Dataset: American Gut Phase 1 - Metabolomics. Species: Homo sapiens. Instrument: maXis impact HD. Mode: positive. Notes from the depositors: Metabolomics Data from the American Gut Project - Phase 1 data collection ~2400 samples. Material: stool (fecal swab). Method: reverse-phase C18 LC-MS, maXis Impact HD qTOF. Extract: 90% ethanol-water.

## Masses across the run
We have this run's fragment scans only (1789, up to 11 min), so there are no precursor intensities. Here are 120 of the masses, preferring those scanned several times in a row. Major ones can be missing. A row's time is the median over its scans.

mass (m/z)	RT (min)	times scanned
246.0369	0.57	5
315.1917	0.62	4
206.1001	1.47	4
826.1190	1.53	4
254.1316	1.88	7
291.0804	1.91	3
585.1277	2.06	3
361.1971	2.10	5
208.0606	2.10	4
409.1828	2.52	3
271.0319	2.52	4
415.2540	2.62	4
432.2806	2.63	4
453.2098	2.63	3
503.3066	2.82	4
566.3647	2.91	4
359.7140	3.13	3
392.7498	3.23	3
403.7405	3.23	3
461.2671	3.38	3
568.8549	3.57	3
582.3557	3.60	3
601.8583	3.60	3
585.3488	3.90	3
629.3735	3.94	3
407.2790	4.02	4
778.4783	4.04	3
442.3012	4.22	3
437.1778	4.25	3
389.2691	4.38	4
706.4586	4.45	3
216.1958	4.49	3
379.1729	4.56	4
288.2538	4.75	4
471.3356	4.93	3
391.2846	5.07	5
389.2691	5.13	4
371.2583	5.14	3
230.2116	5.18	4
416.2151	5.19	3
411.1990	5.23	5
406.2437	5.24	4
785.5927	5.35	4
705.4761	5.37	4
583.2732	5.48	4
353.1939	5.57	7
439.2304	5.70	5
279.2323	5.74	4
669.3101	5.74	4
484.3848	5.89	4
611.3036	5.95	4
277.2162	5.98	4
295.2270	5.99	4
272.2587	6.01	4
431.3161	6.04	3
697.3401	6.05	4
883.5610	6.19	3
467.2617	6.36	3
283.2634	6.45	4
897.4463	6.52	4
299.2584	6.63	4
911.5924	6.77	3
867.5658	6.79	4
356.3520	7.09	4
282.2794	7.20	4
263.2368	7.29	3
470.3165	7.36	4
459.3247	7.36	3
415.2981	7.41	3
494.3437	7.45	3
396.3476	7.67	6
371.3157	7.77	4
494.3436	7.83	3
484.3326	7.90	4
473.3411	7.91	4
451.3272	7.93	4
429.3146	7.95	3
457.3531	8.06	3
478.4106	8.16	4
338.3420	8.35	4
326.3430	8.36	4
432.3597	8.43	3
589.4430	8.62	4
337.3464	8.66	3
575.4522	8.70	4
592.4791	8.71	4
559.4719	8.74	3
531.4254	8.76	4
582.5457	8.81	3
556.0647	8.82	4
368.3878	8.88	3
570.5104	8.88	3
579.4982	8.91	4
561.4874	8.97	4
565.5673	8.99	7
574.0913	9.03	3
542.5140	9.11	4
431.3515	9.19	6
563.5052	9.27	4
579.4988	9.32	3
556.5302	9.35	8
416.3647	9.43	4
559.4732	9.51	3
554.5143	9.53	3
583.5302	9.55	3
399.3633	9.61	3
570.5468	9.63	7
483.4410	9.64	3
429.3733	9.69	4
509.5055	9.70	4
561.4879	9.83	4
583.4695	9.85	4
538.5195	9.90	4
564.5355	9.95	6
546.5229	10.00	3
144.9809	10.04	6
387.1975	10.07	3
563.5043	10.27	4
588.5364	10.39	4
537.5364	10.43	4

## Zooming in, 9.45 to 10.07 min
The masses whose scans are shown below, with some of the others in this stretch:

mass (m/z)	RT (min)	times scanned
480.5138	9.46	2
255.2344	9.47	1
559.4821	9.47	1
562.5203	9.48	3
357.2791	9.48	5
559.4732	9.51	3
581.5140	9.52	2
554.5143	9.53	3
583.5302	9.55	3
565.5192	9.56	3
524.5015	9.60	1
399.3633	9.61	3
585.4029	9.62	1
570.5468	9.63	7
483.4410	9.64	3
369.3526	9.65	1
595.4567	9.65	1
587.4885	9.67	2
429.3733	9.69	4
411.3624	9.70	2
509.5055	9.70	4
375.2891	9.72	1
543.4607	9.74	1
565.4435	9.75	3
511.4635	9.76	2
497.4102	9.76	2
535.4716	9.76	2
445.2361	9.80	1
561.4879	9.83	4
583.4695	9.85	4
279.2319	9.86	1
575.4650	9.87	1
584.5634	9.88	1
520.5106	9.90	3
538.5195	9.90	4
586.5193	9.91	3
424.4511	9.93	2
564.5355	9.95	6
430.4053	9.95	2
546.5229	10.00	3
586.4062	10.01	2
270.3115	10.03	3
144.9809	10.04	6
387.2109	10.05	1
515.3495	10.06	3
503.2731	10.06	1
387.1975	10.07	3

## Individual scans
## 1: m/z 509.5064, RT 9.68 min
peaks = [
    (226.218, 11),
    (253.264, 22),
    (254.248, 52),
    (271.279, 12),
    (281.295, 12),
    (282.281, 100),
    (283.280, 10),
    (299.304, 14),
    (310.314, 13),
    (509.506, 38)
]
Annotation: Best ion formula, uncertain: C32H65N2O2+. A better scan would help confirm this.

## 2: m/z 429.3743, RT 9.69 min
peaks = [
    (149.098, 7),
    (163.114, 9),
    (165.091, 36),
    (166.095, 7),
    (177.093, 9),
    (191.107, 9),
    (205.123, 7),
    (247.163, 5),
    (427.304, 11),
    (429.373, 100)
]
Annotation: Ion formula C29H49O2+; adduct and structure open. A better scan would help confirm this.

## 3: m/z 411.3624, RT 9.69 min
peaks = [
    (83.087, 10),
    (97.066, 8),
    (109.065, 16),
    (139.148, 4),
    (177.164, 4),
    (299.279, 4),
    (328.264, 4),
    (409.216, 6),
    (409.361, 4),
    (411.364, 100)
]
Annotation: Low-mass fragments fit 139.148 C10H19+, 109.065 C7H9O+. Formula: undetermined. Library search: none.

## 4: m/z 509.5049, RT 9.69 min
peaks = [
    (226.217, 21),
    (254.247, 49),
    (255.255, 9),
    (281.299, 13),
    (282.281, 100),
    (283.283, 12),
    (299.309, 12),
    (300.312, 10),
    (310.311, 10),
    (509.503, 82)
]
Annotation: Best ion formula, uncertain: C32H65N2O2+. A better scan would help confirm this.

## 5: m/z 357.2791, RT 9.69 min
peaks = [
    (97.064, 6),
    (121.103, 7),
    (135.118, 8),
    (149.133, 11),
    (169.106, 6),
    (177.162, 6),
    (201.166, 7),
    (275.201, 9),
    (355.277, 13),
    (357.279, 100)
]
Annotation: Ion formula C24H37O2+; adduct and structure open. A better scan would help confirm this.

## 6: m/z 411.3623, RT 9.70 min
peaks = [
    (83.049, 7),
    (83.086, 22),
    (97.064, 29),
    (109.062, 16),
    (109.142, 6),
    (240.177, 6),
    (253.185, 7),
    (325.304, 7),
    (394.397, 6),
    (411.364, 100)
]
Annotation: Low-mass fragments fit 83.086 C6H11+, 83.049 C5H7O+. Formula: undetermined. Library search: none.

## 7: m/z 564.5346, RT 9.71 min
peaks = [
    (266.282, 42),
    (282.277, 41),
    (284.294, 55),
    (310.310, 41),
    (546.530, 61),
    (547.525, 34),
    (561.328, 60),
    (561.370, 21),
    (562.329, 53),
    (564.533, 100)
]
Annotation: Ion formula C36H70NO3+; adduct and structure open.

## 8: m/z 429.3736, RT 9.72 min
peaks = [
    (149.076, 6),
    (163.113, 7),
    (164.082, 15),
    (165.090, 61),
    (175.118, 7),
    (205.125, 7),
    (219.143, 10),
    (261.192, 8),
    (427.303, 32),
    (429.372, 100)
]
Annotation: Best ion formula, uncertain: C29H49O2+.

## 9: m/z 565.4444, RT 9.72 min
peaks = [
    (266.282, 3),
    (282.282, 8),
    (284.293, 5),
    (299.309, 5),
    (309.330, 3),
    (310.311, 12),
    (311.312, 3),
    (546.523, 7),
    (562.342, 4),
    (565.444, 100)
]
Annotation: Best ion formula, uncertain: C32H62NaO6+. Another ion of the same compound would help confirm this.

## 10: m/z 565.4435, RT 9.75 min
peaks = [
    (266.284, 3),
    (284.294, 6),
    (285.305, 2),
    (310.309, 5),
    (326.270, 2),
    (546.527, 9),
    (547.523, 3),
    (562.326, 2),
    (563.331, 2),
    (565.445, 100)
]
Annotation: Best ion formula, uncertain: C32H62NaO6+. Another ion of the same compound would help confirm this.

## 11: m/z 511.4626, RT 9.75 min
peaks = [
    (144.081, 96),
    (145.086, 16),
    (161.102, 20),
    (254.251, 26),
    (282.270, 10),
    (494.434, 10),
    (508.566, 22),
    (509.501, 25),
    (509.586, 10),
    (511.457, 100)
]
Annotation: Precursor loses NH3 to 494.434. Low-mass fragments fit 144.081 C10H10N+. Candidate ion formulas, none certain: C34H59N2O+, score 0.28. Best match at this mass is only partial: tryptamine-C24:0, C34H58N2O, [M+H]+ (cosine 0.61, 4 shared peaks).

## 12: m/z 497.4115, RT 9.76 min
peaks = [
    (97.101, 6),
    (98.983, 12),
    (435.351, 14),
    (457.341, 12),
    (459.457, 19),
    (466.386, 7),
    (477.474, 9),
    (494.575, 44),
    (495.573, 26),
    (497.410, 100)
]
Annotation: Low-mass fragments fit 97.101 C7H13+. Formula: undetermined. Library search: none.

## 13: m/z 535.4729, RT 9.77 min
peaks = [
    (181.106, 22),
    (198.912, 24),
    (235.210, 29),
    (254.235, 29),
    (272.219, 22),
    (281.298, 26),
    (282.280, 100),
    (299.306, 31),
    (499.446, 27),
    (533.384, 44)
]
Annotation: Ion formula C34H63O4+; adduct and structure open. A better scan would help confirm this. Some main peaks are unassigned, so the spectrum may be mixed.

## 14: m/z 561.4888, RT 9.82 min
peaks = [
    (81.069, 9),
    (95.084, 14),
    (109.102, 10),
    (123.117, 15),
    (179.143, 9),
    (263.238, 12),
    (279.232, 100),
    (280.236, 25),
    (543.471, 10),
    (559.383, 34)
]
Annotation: Ion formula C36H65O4+; adduct and structure open. A better scan would help confirm this. Confidence 0.90.
Peak assignments:
  81.069 = C6H9+
  95.084 = C7H11+
  123.117 = C9H15+
  179.143 = C12H19O+
  279.232 = C18H31O2+

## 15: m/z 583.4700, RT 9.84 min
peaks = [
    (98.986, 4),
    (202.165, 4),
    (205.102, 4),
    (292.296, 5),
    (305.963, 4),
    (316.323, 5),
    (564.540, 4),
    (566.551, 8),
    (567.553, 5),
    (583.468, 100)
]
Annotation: Best ion formula, uncertain: C36H64NaO4+. Another ion of the same compound would help confirm this.

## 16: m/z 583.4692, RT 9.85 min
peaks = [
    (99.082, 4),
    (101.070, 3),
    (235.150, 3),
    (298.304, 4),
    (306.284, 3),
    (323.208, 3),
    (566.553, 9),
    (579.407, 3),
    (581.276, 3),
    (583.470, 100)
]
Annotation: Ion formula C36H64NaO4+; adduct and structure open. Another ion of the same compound would help confirm this.

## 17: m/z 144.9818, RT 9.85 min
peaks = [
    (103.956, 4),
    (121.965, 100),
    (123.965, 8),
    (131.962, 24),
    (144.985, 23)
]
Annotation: Reads as inorganic or metal-containing ion. Confidence 0.80.

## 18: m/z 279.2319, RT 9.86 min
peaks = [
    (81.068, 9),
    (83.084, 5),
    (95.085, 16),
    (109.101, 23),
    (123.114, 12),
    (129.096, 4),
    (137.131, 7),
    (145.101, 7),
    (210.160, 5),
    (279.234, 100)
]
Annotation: Low-mass fragments fit 109.101 C8H13+. Formula: undetermined. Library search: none.

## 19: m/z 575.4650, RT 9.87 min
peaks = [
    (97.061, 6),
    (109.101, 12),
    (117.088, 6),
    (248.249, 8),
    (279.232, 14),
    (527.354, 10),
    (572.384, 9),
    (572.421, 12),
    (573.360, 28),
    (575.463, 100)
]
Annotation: Low-mass fragments fit 109.101 C8H13+. Formula: undetermined. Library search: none.

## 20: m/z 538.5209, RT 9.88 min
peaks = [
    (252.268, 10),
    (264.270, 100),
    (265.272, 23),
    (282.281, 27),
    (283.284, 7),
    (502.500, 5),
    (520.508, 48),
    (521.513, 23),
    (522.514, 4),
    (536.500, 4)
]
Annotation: Lipid Cer 18:1;O2/16:0 (C34H67NO3, [M+H]+), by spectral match.
Peak assignments:
  252.268 = C17H34N+
  520.508 = C34H66NO2+

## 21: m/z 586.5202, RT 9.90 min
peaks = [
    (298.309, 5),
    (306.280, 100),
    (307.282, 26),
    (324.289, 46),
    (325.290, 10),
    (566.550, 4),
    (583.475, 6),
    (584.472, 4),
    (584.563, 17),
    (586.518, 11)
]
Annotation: C38H68NO3+; most likely C38H67NO3 as [M+H]+. No structure assigned.

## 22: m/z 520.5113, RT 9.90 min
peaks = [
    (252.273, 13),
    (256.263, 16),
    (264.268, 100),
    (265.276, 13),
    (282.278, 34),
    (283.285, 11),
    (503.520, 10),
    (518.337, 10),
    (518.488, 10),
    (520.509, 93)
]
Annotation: Comes out with scan 20, and the two masses fit one molecule, C34H67NO3, as [M+H]+ there and [M+H-H2O]+ here. So this ion is probably C34H66NO2+.
Peak assignments:
  256.263 = C16H34NO+
  264.268 = C18H34N+
  282.278 = C18H36NO+
  520.509 = C34H66NO2+ (precursor)

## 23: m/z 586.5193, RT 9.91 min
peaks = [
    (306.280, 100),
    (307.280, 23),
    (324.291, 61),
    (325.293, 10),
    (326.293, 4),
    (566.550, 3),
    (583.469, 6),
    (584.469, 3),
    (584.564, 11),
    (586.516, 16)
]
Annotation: Best ion formula, uncertain: C36H69NNaO3+. Another ion of the same compound would help confirm this.

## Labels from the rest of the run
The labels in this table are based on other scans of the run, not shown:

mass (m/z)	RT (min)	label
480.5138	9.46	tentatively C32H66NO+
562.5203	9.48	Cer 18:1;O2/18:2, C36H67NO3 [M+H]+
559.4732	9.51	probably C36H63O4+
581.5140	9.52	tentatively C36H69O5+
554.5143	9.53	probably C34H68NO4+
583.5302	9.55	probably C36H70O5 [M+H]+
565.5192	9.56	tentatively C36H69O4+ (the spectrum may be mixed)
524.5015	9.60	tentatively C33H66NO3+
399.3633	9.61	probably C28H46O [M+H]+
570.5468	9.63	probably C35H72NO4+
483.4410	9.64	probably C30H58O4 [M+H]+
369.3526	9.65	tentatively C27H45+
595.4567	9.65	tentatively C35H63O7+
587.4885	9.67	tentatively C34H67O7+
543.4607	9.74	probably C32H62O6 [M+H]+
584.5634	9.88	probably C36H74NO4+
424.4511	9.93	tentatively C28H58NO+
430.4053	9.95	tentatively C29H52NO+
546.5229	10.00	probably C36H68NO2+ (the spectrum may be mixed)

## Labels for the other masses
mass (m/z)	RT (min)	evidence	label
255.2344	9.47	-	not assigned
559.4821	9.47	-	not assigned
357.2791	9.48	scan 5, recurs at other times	probably C24H37O2+ (perhaps background, or a peak's tail)
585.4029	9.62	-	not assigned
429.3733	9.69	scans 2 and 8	probably C29H49O2+
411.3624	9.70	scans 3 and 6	not assigned
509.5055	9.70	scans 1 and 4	tentatively C32H65N2O2+
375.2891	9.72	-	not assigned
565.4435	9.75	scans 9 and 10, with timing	probably [M+Na]+ of the molecule that gives 543.4607 (C32H62O6)
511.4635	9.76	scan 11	not assigned
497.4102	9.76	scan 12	not assigned
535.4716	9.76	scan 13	probably C34H63O4+ (the spectrum may be mixed)
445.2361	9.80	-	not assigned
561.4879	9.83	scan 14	probably C36H65O4+
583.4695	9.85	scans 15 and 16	tentatively C36H64NaO4+
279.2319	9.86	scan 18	not assigned
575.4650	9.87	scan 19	not assigned
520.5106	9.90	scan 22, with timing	probably [M+H-H2O]+ of the molecule that gives 538.5195 (putatively Cer 18:1;O2/16:0)
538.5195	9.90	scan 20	putatively Cer 18:1;O2/16:0, C34H67NO3 [M+H]+
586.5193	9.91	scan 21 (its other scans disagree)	probably C38H67NO3 [M+H]+
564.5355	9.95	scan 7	probably C36H70NO3+
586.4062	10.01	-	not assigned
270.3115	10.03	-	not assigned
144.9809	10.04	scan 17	probably an inorganic or metal-containing ion
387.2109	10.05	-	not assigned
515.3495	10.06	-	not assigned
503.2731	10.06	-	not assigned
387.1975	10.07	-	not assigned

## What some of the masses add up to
- At 9.74 min, 2 masses probably come from one molecule, C32H62O6: 543.4607 [M+H]+ and 565.4435 [M+Na]+.
- At 9.90 min, 2 masses probably come from one molecule, putatively Cer 18:1;O2/16:0 (C34H67NO3): 538.5195 [M+H]+ and 520.5106 [M+H-H2O]+.